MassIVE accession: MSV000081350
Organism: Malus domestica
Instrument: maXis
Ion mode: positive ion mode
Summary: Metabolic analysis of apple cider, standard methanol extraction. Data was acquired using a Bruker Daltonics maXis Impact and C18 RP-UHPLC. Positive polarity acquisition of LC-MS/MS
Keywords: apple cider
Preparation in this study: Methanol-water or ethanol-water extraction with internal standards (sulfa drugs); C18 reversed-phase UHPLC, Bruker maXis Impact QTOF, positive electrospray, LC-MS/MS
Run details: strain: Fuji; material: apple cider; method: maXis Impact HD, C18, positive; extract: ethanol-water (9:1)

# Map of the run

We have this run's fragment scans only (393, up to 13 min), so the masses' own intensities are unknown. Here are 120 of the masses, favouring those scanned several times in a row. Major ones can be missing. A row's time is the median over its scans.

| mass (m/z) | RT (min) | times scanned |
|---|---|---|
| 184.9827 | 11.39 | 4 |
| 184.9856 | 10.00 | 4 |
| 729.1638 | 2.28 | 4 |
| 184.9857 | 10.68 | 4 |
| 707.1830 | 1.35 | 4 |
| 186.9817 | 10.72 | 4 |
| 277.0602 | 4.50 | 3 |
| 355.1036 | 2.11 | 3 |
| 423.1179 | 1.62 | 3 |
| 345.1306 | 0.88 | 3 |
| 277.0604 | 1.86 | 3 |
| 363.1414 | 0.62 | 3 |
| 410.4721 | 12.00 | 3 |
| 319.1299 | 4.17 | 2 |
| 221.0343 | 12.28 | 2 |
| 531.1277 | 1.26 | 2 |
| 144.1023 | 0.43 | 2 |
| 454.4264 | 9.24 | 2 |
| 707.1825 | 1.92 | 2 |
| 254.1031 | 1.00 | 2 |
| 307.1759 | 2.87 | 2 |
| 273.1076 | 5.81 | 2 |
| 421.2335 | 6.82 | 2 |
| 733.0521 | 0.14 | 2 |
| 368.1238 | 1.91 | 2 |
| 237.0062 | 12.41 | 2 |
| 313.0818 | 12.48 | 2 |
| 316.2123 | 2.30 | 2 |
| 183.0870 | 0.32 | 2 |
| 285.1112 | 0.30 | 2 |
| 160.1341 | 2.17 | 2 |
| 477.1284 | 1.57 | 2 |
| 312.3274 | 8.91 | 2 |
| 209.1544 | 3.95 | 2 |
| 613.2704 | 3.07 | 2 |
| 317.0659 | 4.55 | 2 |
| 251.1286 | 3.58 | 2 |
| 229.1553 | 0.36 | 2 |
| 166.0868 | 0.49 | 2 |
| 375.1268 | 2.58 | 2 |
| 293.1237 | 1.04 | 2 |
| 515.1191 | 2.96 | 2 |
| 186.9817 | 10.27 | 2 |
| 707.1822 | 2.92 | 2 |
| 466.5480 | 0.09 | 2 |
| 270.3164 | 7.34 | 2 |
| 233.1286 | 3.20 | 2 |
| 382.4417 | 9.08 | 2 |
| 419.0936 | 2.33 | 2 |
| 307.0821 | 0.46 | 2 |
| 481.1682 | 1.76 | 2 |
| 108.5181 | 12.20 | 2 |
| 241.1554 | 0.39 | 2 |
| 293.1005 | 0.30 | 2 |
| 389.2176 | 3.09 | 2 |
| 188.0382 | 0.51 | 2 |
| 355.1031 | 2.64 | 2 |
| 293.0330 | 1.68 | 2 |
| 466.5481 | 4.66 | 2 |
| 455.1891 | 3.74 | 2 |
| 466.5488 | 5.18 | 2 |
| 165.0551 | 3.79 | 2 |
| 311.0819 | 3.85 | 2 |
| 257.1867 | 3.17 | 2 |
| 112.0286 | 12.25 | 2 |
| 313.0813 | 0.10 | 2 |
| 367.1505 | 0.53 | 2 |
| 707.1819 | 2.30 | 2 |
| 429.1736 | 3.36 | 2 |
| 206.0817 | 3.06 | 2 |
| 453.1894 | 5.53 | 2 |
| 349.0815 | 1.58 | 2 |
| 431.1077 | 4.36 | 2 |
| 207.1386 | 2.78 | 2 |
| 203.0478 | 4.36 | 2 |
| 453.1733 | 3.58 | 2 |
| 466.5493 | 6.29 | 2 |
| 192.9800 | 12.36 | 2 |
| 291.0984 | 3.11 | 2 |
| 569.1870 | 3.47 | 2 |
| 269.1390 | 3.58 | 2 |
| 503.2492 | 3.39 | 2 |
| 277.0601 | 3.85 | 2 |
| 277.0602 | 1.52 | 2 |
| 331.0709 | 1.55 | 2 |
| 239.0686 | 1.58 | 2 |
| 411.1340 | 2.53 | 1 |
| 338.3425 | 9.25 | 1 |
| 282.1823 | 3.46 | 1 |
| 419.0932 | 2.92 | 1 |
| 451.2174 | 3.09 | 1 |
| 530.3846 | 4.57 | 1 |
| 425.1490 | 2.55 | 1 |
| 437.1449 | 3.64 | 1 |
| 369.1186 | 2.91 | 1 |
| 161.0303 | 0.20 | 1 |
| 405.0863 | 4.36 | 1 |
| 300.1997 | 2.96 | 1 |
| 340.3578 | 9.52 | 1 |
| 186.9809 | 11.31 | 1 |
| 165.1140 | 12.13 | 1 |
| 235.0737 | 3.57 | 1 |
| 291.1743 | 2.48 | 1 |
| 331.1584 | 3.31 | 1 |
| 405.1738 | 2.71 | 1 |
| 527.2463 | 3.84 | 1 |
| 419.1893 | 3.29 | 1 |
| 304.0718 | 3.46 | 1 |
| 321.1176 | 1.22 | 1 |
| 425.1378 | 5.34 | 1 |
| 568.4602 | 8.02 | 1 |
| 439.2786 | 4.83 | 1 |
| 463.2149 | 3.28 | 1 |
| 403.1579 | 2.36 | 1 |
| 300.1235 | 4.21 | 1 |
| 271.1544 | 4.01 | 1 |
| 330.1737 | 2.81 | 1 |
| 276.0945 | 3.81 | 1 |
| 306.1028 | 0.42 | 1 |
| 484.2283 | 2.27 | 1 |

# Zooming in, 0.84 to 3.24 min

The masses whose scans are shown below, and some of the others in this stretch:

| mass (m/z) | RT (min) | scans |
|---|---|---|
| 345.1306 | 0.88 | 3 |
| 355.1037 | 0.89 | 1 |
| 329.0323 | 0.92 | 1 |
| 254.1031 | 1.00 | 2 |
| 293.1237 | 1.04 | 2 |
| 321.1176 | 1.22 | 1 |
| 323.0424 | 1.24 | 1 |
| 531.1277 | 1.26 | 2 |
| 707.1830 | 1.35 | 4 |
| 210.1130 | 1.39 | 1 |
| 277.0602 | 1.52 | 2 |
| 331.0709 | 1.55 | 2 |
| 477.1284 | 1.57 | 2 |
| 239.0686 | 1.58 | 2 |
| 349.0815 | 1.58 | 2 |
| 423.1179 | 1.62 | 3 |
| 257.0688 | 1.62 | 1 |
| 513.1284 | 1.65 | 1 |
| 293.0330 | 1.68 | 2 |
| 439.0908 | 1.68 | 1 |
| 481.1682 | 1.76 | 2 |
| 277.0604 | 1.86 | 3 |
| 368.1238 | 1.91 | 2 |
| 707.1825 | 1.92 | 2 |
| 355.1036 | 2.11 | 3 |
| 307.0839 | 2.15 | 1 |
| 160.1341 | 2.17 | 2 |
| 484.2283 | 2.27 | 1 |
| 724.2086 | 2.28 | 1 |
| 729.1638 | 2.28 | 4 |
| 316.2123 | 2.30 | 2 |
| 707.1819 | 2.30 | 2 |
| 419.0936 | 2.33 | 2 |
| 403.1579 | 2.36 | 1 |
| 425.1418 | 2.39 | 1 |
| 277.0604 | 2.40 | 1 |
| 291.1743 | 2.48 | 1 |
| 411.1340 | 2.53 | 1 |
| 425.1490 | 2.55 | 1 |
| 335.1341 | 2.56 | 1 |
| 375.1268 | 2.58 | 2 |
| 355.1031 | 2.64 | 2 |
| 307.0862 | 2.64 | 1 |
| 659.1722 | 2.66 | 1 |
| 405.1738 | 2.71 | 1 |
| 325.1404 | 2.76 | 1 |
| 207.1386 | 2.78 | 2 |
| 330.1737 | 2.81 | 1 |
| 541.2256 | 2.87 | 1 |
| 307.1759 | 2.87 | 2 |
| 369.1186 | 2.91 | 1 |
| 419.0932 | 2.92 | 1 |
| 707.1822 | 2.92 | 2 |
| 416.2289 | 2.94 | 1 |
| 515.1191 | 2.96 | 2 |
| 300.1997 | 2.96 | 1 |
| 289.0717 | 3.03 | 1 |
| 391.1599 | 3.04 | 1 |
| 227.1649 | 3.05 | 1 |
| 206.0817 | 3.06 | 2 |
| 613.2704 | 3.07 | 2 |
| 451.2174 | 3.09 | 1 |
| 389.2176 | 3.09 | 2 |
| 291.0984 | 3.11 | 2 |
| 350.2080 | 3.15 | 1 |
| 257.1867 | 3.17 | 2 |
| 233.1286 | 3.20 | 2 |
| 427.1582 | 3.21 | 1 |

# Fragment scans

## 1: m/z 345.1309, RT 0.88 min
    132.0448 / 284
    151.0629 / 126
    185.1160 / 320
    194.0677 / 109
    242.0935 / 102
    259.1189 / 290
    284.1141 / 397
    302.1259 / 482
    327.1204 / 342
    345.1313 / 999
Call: Mass differences fit H2O to 327.1204, HNCO to 302.1259.

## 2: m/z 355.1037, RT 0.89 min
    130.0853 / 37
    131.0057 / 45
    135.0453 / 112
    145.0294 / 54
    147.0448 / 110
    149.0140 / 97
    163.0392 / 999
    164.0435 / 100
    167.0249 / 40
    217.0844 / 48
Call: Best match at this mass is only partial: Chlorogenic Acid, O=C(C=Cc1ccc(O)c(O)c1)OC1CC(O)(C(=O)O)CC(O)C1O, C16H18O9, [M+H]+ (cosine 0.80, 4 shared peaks).

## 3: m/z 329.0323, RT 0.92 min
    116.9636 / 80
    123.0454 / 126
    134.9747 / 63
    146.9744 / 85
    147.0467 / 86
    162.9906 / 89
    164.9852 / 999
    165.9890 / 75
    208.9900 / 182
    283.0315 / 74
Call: Reads as inorganic or metal-containing ion. Estimated probability 0.80.

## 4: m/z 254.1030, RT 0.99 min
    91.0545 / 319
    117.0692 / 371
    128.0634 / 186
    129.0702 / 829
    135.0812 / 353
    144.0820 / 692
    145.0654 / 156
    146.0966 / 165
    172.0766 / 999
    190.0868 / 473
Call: Likely formula C12H15NO5 ([M+H]+, ion C12H16NO5+). Estimated probability 0.99.
Fragment ions: 190.0868 C11H12NO2+ (loss of CH2O2 + H2O) | 172.0766 C11H10NO+ | 146.0966 C10H12N+ | 145.0654 C10H9O+ | 144.0820 C10H10N+ | 135.0812 C9H11O+ | 129.0702 C10H9+ | 128.0634 C10H8+• | 117.0692 C9H9+ | 91.0545 C7H7+

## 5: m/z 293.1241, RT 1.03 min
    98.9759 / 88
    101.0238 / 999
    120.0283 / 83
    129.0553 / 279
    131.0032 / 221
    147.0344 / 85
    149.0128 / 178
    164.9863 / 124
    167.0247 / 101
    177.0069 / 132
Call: Best ion formula, uncertain: C12H21O8+. Estimated probability 0.90.
Candidates for C6H10O4 [2M+H]+, with the chance of each: 4-Ethoxy-4-oxobutanoic acid, CCOC(=O)CCC(=O)O, p=0.16 | none of these, p=0.84
Fragment ions: 129.0553 C6H9O3+ | 101.0238 C4H5O3+

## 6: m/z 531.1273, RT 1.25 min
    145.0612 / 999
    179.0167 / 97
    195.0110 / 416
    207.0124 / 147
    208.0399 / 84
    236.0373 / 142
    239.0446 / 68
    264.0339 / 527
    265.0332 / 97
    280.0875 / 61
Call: Candidate ion formulas, none certain: C16H29N4O12P2+ 0.18.

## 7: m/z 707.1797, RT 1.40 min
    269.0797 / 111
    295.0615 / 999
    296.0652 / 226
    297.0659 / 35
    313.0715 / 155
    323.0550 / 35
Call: [M+H]+ of C32H34O18; best candidate, uncertain: O=C(OC1CC(O)(C(=O)O)CC(O)C1O)C1=Cc2cc(O)c(O)cc2C(c2ccc(O)c(O)c2)C1C(=O)OC1CC(O)(C(=O)O)CC(O)C1O. Estimated probability 0.51.
Candidates for C32H34O18 [M+H]+, with the chance of each: O=C(OC1CC(O)(C(=O)O)CC(O)C1O)C1=Cc2cc(O)c(O)cc2C(c2ccc(O)c(O)c2)C1C(=O)OC1CC(O)(C(=O)O)CC(O)C1O, p=0.51 | O=C(C=Cc1cc(O)c2c(c1)C(c1ccc(O)c(O)c1)C(C(=O)OC1CC(O)(C(=O)O)CC(O)C1O)O2)OC1CC(O)(C(=O)O)CC(O)C1O, p=0.04 | O=C(C=Cc1ccc(O)c2c1C(C(=O)OC1CC(O)(C(=O)O)CC(O)C1O)C(c1ccc(O)c(O)c1)O2)OC1CC(O)(C(=O)O)CC(O)C1O, p=0.04 | O=C(C=Cc1cc(O)c2c(c1)C(C(=O)OC1CC(O)(C(=O)O)CC(O)C1O)C(c1ccc(O)c(O)c1)O2)OC1CC(O)(C(=O)O)CC(O)C1O, p=0.03 | none of these, p=0.38
Fragment ions: 313.0715 C17H13O6+ | 295.0615 C17H11O5+ | 269.0797 C16H13O4+

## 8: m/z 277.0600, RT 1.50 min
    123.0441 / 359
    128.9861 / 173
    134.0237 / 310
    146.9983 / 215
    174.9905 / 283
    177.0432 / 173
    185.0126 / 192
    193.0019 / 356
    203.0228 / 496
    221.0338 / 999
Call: Reads as metal adduct ion. Estimated probability 0.82.

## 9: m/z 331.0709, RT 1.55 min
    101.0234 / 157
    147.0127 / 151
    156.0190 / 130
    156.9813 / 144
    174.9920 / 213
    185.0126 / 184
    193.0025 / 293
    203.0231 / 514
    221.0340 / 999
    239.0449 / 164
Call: Reads as metal adduct ion. Estimated probability 0.60.

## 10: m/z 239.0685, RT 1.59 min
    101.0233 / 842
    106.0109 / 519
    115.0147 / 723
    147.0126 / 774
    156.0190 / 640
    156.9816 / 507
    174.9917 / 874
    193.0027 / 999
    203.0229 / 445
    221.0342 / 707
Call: Low-mass fragments fit 101.0233 C4H5O3+.

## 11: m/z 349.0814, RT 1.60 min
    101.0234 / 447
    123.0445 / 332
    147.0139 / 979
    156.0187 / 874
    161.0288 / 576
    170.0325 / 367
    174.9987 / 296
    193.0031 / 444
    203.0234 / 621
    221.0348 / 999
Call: Candidate ion formulas, none certain: C11H17N4O7S+ 0.24. Mass differences fit C6H10O4 to 203.0234. Low-mass fragments fit 101.0234 C4H5O3+.

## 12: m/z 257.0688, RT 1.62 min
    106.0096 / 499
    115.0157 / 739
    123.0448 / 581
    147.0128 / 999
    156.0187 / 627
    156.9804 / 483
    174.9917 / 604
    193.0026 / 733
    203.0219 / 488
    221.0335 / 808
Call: Low-mass fragments fit 123.0448 C7H7O2+.

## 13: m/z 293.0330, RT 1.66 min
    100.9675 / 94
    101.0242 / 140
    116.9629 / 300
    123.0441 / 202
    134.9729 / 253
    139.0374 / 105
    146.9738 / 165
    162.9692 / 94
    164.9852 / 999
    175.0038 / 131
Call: Reads as metal adduct ion. Estimated probability 0.60.

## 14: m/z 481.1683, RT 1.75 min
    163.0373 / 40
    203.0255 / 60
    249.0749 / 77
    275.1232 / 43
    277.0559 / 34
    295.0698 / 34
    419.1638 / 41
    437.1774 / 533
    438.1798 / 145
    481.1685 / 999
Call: Likely formula C21H30O11 ([M+Na]+, ion C21H30NaO11+). Estimated probability 0.90.
Fragment ions: 481.1685 precursor | 437.1774 C20H30NaO9+ (loss of CO2) | 277.0559 C10H13O9+ | 163.0373 C7H8NaO3+

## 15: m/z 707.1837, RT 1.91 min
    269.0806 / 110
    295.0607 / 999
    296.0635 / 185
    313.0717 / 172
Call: [M+H]+ of C32H34O18; best candidate, uncertain: O=C(OC1CC(O)(C(=O)O)CC(O)C1O)C1=Cc2cc(O)c(O)cc2C(c2ccc(O)c(O)c2)C1C(=O)OC1CC(O)(C(=O)O)CC(O)C1O. Estimated probability 0.51. Class: Aryltetralin lignans.
Candidates for C32H34O18 [M+H]+, with the chance of each: O=C(OC1CC(O)(C(=O)O)CC(O)C1O)C1=Cc2cc(O)c(O)cc2C(c2ccc(O)c(O)c2)C1C(=O)OC1CC(O)(C(=O)O)CC(O)C1O, p=0.51 | O=C(C=Cc1cc(O)c2c(c1)C(c1ccc(O)c(O)c1)C(C(=O)OC1CC(O)(C(=O)O)CC(O)C1O)O2)OC1CC(O)(C(=O)O)CC(O)C1O, p=0.04 | O=C(C=Cc1ccc(O)c2c1C(C(=O)OC1CC(O)(C(=O)O)CC(O)C1O)C(c1ccc(O)c(O)c1)O2)OC1CC(O)(C(=O)O)CC(O)C1O, p=0.04 | O=C(C=Cc1cc(O)c2c(c1)C(C(=O)OC1CC(O)(C(=O)O)CC(O)C1O)C(c1ccc(O)c(O)c1)O2)OC1CC(O)(C(=O)O)CC(O)C1O, p=0.03 | none of these, p=0.38
Fragment ions: 313.0717 C17H13O6+ | 295.0607 C17H11O5+ | 269.0806 C16H13O4+

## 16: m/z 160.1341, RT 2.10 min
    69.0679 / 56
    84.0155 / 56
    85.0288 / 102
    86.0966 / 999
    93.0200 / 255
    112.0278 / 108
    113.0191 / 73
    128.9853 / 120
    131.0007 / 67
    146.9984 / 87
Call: Composition C8H18NO2+; not identified further. Estimated probability 1.00.
Fragment ions: 86.0966 C5H12N+ (loss of C3H6O2) | 85.0288 C4H5O2+

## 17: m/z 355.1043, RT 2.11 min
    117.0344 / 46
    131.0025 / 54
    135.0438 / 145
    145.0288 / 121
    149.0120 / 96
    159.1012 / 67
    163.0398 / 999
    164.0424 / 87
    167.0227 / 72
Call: Best ion formula, uncertain: C16H19O9+. Another ion of the same compound would help confirm this. Estimated probability 0.76.
Fragment ions: 163.0398 C9H7O3+ | 159.1012 C8H15O3+ | 145.0288 C9H5O2+ | 135.0438 C8H7O2+ | 117.0344 C8H5O+

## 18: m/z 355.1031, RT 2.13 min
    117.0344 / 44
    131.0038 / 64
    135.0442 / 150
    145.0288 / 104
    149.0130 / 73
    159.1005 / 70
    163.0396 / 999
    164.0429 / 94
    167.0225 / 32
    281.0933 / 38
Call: Composition C16H19O9+; not identified further. Another ion of the same compound would help confirm this. Estimated probability 0.91.
Fragment ions: 163.0396 C9H7O3+ | 145.0288 C9H5O2+ | 135.0442 C8H7O2+ | 117.0344 C8H5O+

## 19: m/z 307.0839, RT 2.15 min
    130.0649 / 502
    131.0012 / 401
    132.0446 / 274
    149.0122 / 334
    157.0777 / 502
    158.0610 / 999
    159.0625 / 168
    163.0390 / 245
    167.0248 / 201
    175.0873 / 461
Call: Best ion formula, uncertain: C15H15O7+. This spectrum alone may not be enough to confirm it. Much of the strong signal is not assigned to this ion.

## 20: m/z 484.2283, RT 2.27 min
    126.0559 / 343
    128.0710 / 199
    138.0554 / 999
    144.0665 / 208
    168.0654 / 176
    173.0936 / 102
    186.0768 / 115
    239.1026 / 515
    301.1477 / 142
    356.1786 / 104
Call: Low-mass fragments fit 144.0665 C6H10NO3+, 126.0559 C6H8NO2+.

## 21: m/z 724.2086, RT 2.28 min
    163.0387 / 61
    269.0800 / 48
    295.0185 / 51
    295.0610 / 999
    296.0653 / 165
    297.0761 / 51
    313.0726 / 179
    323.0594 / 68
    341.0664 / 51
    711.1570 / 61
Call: Likely formula C32H34O18 ([M+NH4]+, ion C32H38NO18+). Estimated probability 0.72.
Candidates for C32H34O18 [M+NH4]+, with the chance of each: O=C(OC1CC(O)(C(=O)O)CC(O)C1O)C1=Cc2cc(O)c(O)cc2C(c2ccc(O)c(O)c2)C1C(=O)OC1CC(O)(C(=O)O)CC(O)C1O, p=0.28 | O=C(C=Cc1cc(O)c2c(c1)C(C(=O)OC1CC(O)(C(=O)O)CC(O)C1O)C(c1ccc(O)c(O)c1)O2)OC1CC(O)(C(=O)O)CC(O)C1O, p=0.06 | O=C(C=Cc1ccc(O)c2c1C(C(=O)OC1CC(O)(C(=O)O)CC(O)C1O)C(c1ccc(O)c(O)c1)O2)OC1CC(O)(C(=O)O)CC(O)C1O, p=0.04 | O=C(C=Cc1cc(O)c2c(c1)C(c1ccc(O)c(O)c1)C(C(=O)OC1CC(O)(C(=O)O)CC(O)C1O)O2)OC1CC(O)(C(=O)O)CC(O)C1O, p=0.04 | none of these, p=0.58
Fragment ions: 341.0664 C18H13O7+ | 313.0726 C17H13O6+ | 297.0761 C17H13O5+ | 295.0610 C17H11O5+ | 269.0800 C16H13O4+ | 163.0387 C9H7O3+

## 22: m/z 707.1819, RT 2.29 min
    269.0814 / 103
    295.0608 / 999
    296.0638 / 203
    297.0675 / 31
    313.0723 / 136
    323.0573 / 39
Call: Appears at about the same time as scan 21, and together they fit one molecule, C32H34O18, as [M+NH4]+ there and [M+H]+ here. [M+H]+ of C32H34O18; best candidate, uncertain: O=C(OC1CC(O)(C(=O)O)CC(O)C1O)C1=Cc2cc(O)c(O)cc2C(c2ccc(O)c(O)c2)C1C(=O)OC1CC(O)(C(=O)O)CC(O)C1O. Estimated probability 0.51.
Candidates for C32H34O18 [M+H]+, with the chance of each: O=C(OC1CC(O)(C(=O)O)CC(O)C1O)C1=Cc2cc(O)c(O)cc2C(c2ccc(O)c(O)c2)C1C(=O)OC1CC(O)(C(=O)O)CC(O)C1O, p=0.51 | O=C(C=Cc1cc(O)c2c(c1)C(c1ccc(O)c(O)c1)C(C(=O)OC1CC(O)(C(=O)O)CC(O)C1O)O2)OC1CC(O)(C(=O)O)CC(O)C1O, p=0.04 | O=C(C=Cc1ccc(O)c2c1C(C(=O)OC1CC(O)(C(=O)O)CC(O)C1O)C(c1ccc(O)c(O)c1)O2)OC1CC(O)(C(=O)O)CC(O)C1O, p=0.04 | O=C(C=Cc1cc(O)c2c(c1)C(C(=O)OC1CC(O)(C(=O)O)CC(O)C1O)C(c1ccc(O)c(O)c1)O2)OC1CC(O)(C(=O)O)CC(O)C1O, p=0.03 | none of these, p=0.38
Fragment ions: 313.0723 C17H13O6+ | 295.0608 C17H11O5+ | 269.0814 C16H13O4+

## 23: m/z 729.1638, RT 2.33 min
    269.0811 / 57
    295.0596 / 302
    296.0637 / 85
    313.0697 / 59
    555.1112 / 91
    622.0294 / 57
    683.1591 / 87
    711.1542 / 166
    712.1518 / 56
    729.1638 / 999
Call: Comes out with scan 22, and the two masses fit one molecule, C32H34O18, as [M+H]+ there and [M+Na]+ here. That would make the ion C32H34NaO18+.
Candidates for C32H34O18 [M+Na]+, with the chance of each: O=C(OC1CC(O)(C(=O)O)CC(O)C1O)C1=Cc2cc(O)c(O)cc2C(c2ccc(O)c(O)c2)C1C(=O)OC1CC(O)(C(=O)O)CC(O)C1O, p=0.07 | O=C(C=Cc1cc(O)c2c(c1)C(c1ccc(O)c(O)c1)C(C(=O)OC1CC(O)(C(=O)O)CC(O)C1O)O2)OC1CC(O)(C(=O)O)CC(O)C1O, p=0.04 | O=C(C=Cc1ccc(O)c2c1C(C(=O)OC1CC(O)(C(=O)O)CC(O)C1O)C(c1ccc(O)c(O)c1)O2)OC1CC(O)(C(=O)O)CC(O)C1O, p=0.04 | O=C(C=Cc1ccc(O)c(O)c1-c1c(C=CC(=O)OC2CC(O)(C(=O)O)CC(O)C2O)ccc(O)c1O)OC1CC(O)(C(=O)O)CC(O)C1O, p=0.03 | O=C(C=Cc1cc(O)c2c(c1)C(C(=O)OC1CC(O)(C(=O)O)CC(O)C1O)C(c1ccc(O)c(O)c1)O2)OC1CC(O)(C(=O)O)CC(O)C1O, p=0.03 | none of these, p=0.79
Fragment ions: 711.1542 C32H32NaO17+ (loss of H2O) | 683.1591 C31H32NaO16+ (loss of CH2O2) | 269.0811 C16H13O4+

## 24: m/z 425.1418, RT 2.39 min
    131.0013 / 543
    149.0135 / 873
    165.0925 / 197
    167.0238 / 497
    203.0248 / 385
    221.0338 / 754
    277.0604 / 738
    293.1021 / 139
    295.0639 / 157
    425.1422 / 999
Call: Low-mass fragments fit 165.0925 C10H13O2+.

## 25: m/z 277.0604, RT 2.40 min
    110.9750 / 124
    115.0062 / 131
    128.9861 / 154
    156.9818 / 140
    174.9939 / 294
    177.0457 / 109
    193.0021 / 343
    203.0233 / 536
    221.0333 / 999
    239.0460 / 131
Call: Reads as metal adduct ion. Estimated probability 0.82.

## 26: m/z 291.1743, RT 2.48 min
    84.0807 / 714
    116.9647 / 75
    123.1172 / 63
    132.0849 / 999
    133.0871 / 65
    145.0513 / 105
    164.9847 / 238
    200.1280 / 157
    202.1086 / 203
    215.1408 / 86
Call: Likely formula C13H26N2O3S ([M+H]+, ion C13H27N2O3S+). A better scan would help confirm this. Estimated probability 0.90.
Fragment ions: 215.1408 C10H19N2O3+ (loss of C3H8S) | 200.1280 C10H18NO3+ (loss of C3H9NS) | 132.0849 C6H14NS+ | 123.1172 C9H15+ | 116.9647 C3HO3S+ | 84.0807 C5H10N+

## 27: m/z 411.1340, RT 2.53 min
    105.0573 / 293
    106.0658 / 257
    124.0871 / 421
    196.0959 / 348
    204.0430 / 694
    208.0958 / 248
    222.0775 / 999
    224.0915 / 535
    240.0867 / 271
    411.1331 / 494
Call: Likely formula C17H22N4O6S ([M+H]+, ion C17H23N4O6S+). Estimated probability 0.80.
Candidates for C17H22N4O6S [M+H]+, with the chance of each: Cc1cc(C)nc(NS(=O)(=O)c2ccc(NCC(=O)C(O)C(O)CO)cc2)n1 (in silico), p=0.11 | none of these, p=0.89
Fragment ions: 411.1331 precursor | 240.0867 C11H14NO5+ | 224.0915 C11H14NO4+ | 222.0775 C11H12NO4+ | 124.0871 C6H10N3+ | 106.0658 C7H8N+ | 105.0573 C7H7N+•

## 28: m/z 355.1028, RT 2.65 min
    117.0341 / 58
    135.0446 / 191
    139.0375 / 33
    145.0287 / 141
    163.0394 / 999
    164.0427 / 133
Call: C16H18O9, seen as [M+H]+. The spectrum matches Chlorogenic Acid, O=C(C=Cc1ccc(O)c(O)c1)OC1CC(O)(C(=O)O)CC(O)C1O (MSI level 2). Could also be Cryptochlorogenic acid (O=C(C=Cc1ccc(O)c(O)c1)OC1C(O)CC(O)(C(=O)O)CC1O).
Fragment ions: 163.0394 C9H7O3+ | 145.0287 C9H5O2+ | 135.0446 C8H7O2+ | 117.0341 C8H5O+

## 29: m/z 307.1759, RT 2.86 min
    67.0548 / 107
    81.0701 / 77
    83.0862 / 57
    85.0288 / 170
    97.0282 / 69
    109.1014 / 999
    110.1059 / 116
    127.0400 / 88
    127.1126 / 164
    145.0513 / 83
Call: Composition C14H27O7+; not identified further. Estimated probability 1.00.
Fragment ions: 127.1126 C8H15O+ | 127.0400 C6H7O3+ | 109.1014 C8H13+ | 97.0282 C5H5O2+ | 85.0288 C4H5O2+ | 83.0862 C6H11+ | 81.0701 C6H9+ | 67.0548 C5H7+

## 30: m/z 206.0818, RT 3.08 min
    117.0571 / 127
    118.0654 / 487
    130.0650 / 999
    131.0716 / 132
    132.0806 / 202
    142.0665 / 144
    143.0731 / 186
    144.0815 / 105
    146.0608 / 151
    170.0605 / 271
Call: C11H11NO3, seen as [M+H]+. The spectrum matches Indolelactic acid, O=C(O)C(O)Cc1c[nH]c2ccccc12 (MSI level 2).
Fragment ions: 170.0605 C11H8NO+ (loss of 2 H2O) | 146.0608 C9H8NO+ (loss of C2H4O2) | 144.0815 C10H10N+ (loss of CH2O3) | 143.0731 C10H9N+• | 142.0665 C10H8N+ (loss of CH2O2 + H2O) | 132.0806 C9H10N+ (piece *Cc1c[nH]c2ccccc12) | 130.0650 C9H8N+ indolylmethyl (quinolinium) | 118.0654 C8H8N+ (piece *c1c[nH]c2ccccc12) | 117.0571 C8H7N+•

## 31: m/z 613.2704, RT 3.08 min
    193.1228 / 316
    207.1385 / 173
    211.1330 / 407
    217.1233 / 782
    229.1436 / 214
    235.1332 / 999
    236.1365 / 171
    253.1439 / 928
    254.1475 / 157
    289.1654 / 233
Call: Likely formula C26H44O16 ([M+H]+, ion C26H45O16+). Estimated probability 0.97.
Candidates for C26H44O16 [M+H]+, with the chance of each: CC(CC=CCC(C)C(CC(=O)O)OC1OC(CO)C(O)C(O)C1O)C(CC(=O)O)OC1OC(CO)C(O)C(O)C1O, p=0.18 | none of these, p=0.82
Fragment ions: 289.1654 C14H25O6+ | 253.1439 C14H21O4+ | 235.1332 C14H19O3+ | 229.1436 C12H21O4+ | 217.1233 C14H17O2+ | 211.1330 C12H19O3+ | 207.1385 C13H19O2+ | 193.1228 C12H17O2+

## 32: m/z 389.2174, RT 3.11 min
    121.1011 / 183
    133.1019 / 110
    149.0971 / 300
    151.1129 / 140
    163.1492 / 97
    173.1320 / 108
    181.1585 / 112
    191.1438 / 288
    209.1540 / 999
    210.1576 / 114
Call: Likely formula C19H32O8 ([M+H]+, ion C19H33O8+). Estimated probability 0.96.
Fragment ions: 209.1540 C13H21O2+ | 191.1438 C13H19O+ | 181.1585 C12H21O+ | 173.1320 C13H17+ | 163.1492 C12H19+ | 151.1129 C10H15O+ | 149.0971 C10H13O+ | 133.1019 C10H13+ | 121.1011 C9H13+

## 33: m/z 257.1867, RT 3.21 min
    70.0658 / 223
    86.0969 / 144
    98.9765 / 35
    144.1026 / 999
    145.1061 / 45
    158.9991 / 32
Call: Likely formula C13H24N2O3 ([M+H]+, ion C13H25N2O3+). Estimated probability 0.96.
Candidates for C13H24N2O3 [M+H]+, with the chance of each: CCOC(=O)C1CCCN1C(=O)C(N)C(C)CC, p=0.45 | none of these, p=0.55
Fragment ions: 144.1026 C7H14NO2+ | 86.0969 C5H12N+ | 70.0658 C4H8N+

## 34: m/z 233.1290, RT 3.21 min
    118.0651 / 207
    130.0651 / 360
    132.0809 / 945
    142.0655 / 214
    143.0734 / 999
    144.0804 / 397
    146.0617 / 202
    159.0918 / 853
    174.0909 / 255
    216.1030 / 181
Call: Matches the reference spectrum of Tryptophan ethyl ester. Formula C13H16N2O2, ion [M+H]+, structure CCOC(=O)C(N)Cc1c[nH]c2ccccc12.
Fragment ions: 216.1030 C13H14NO2+ (loss of NH3) | 174.0909 C11H12NO+ (loss of C2H5NO) | 159.0918 C10H11N2+ tryptophan immonium | 144.0804 C10H10N+ (loss of C3H7NO2) | 143.0734 C10H9N+• | 142.0655 C10H8N+ (loss of C3H9NO2) | 132.0809 C9H10N+ (piece *Cc1c[nH]c2ccccc12) | 130.0651 C9H8N+ indolylmethyl (quinolinium) | 118.0651 C8H8N+ (piece *c1c[nH]c2ccccc12)

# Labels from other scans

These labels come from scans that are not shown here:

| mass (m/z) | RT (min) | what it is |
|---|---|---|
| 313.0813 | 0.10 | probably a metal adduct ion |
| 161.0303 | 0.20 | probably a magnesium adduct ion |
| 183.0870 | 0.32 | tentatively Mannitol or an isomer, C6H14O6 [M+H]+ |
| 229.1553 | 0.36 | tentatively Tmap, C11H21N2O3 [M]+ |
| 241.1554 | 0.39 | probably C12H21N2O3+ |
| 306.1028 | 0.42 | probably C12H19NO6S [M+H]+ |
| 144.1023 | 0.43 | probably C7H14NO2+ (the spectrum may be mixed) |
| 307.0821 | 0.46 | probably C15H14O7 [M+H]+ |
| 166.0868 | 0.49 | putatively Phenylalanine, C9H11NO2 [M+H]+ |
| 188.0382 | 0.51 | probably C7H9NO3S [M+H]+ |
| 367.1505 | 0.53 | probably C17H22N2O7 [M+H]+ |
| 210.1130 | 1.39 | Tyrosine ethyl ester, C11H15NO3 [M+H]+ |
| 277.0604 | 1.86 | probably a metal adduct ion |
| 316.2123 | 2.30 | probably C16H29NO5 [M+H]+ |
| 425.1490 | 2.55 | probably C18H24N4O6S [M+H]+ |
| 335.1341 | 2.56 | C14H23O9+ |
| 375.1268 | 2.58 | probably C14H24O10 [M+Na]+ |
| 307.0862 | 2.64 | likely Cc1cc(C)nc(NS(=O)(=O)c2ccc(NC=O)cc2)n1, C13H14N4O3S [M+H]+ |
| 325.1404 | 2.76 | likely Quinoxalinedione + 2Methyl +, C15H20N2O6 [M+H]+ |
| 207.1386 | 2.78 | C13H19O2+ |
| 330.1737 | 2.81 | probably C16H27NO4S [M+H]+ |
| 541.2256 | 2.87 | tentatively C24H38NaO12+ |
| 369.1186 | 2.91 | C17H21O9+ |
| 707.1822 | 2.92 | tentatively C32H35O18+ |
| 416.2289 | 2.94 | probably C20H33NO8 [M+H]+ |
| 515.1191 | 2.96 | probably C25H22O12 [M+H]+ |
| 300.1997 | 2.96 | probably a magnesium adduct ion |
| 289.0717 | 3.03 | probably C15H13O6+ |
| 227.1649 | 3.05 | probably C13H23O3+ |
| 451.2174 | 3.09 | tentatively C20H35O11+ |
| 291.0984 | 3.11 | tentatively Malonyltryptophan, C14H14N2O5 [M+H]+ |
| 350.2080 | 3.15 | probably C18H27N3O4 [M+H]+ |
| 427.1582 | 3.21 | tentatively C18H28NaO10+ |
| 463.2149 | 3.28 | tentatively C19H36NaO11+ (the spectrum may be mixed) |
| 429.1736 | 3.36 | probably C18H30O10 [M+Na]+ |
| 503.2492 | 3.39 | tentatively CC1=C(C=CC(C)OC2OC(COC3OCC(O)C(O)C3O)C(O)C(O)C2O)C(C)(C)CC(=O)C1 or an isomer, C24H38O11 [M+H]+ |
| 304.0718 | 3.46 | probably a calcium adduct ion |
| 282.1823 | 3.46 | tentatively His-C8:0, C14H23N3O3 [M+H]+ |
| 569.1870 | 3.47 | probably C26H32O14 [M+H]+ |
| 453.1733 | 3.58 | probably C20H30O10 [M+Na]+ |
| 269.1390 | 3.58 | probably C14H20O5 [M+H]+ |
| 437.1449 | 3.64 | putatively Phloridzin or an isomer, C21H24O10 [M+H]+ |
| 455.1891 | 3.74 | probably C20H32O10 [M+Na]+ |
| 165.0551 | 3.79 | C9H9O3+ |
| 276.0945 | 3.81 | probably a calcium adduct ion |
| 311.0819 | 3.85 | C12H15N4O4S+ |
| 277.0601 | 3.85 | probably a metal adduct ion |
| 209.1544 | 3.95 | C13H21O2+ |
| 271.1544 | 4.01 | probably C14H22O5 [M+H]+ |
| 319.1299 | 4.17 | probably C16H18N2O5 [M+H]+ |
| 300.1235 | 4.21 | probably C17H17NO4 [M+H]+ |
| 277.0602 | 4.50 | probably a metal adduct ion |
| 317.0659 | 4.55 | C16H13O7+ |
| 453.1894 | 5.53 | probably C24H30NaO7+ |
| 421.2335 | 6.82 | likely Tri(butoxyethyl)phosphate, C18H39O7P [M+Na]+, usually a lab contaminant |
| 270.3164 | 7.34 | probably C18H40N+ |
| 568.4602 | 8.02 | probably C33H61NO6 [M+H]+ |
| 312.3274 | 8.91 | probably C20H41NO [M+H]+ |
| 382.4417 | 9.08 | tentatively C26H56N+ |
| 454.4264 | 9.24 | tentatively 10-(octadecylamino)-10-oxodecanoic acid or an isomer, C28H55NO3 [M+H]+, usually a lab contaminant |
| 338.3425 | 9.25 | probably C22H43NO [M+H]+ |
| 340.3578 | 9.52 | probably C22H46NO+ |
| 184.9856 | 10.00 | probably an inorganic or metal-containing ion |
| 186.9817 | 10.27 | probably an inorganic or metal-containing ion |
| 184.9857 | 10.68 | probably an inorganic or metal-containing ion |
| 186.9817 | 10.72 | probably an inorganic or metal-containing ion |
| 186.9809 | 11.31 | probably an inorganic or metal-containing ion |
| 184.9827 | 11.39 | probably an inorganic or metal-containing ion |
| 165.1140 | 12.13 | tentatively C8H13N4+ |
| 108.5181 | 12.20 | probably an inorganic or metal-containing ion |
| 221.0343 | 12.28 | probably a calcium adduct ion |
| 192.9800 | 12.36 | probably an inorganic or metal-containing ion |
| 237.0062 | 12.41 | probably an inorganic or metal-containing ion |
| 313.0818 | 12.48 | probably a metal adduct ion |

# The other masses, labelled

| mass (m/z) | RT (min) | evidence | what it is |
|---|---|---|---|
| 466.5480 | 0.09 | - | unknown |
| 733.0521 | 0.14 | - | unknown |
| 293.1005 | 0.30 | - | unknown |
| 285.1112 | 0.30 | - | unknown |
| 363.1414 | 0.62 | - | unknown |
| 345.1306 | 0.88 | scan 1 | unknown |
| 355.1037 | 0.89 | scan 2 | unknown |
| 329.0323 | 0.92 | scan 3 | probably an inorganic or metal-containing ion |
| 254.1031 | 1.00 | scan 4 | probably C12H15NO5 [M+H]+ |
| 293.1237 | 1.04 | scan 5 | tentatively C12H21O8+ |
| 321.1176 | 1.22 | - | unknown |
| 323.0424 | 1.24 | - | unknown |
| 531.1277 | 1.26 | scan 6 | unknown |
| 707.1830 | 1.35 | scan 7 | tentatively O=C(OC1CC(O)(C(=O)O)CC(O)C1O)C1=Cc2cc(O)c(O)cc2C(c2ccc(O)c(O)c2)C1C(=O)OC1CC(O)(C(=O)O)CC(O)C1O, C32H34O18 [M+H]+ |
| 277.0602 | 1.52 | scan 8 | probably a metal adduct ion |
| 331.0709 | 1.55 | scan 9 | probably a metal adduct ion |
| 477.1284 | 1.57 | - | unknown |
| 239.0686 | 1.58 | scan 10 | unknown |
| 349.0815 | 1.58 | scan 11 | unknown |
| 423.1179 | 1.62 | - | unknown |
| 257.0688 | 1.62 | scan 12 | unknown |
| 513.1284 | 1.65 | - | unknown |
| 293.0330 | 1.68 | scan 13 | probably a metal adduct ion |
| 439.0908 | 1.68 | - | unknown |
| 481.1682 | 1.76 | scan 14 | probably C21H30O11 [M+Na]+ |
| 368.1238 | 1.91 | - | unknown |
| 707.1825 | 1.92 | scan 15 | tentatively O=C(OC1CC(O)(C(=O)O)CC(O)C1O)C1=Cc2cc(O)c(O)cc2C(c2ccc(O)c(O)c2)C1C(=O)OC1CC(O)(C(=O)O)CC(O)C1O, C32H34O18 [M+H]+ |
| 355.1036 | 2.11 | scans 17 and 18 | tentatively C16H19O9+ |
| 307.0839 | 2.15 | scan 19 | tentatively C15H15O7+ (the spectrum may be mixed) |
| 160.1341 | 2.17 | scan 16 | C8H18NO2+ |
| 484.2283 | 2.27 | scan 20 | unknown |
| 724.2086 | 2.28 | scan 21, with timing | probably [M+NH4]+ of the molecule that gives 707.1819 (C32H34O18) |
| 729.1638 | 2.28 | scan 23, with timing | probably [M+Na]+ of the molecule that gives 707.1819 (C32H34O18) |
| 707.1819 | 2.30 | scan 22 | tentatively O=C(OC1CC(O)(C(=O)O)CC(O)C1O)C1=Cc2cc(O)c(O)cc2C(c2ccc(O)c(O)c2)C1C(=O)OC1CC(O)(C(=O)O)CC(O)C1O, C32H34O18 [M+H]+ |
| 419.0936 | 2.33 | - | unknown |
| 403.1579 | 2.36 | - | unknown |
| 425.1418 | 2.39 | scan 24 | unknown |
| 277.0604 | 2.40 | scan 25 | probably a metal adduct ion |
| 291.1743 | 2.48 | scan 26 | probably C13H26N2O3S [M+H]+ |
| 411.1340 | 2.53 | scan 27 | probably C17H22N4O6S [M+H]+ |
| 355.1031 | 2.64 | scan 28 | putatively Chlorogenic Acid or an isomer, C16H18O9 [M+H]+ |
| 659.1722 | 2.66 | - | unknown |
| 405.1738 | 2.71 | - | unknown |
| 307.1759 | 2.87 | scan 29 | C14H27O7+ |
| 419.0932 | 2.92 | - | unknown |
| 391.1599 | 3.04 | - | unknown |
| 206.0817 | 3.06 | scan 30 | putatively Indolelactic acid, C11H11NO3 [M+H]+ |
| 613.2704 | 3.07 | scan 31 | probably C26H44O16 [M+H]+ |
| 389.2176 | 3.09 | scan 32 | probably C19H32O8 [M+H]+ |
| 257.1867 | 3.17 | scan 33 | probably C13H24N2O3 [M+H]+ |
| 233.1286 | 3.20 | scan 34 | putatively Tryptophan ethyl ester, C13H16N2O2 [M+H]+ |
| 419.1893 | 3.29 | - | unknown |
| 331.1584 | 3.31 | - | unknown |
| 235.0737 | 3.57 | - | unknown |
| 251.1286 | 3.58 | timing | probably [M+H-H2O]+ of the molecule that gives 269.1390 (C14H20O5) |
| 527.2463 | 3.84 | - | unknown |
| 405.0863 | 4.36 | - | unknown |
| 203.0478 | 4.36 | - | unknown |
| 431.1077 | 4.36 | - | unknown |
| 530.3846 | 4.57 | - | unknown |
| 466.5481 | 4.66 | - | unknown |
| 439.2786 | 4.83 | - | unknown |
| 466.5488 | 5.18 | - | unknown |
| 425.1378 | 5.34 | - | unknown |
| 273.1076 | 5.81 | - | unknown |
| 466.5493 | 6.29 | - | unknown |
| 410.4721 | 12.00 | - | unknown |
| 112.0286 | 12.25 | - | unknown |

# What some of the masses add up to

- At 2.30 min, 3 masses probably come from one molecule, tentatively O=C(OC1CC(O)(C(=O)O)CC(O)C1O)C1=Cc2cc(O)c(O)cc2C(c2ccc(O)c(O)c2)C1C(=O)OC1CC(O)(C(=O)O)CC(O)C1O (C32H34O18): 707.1819 [M+H]+, 729.1638 [M+Na]+ and 724.2086 [M+NH4]+.
- At 3.58 min, 2 masses probably come from one molecule, C14H20O5: 269.1390 [M+H]+ and 251.1286 [M+H-H2O]+.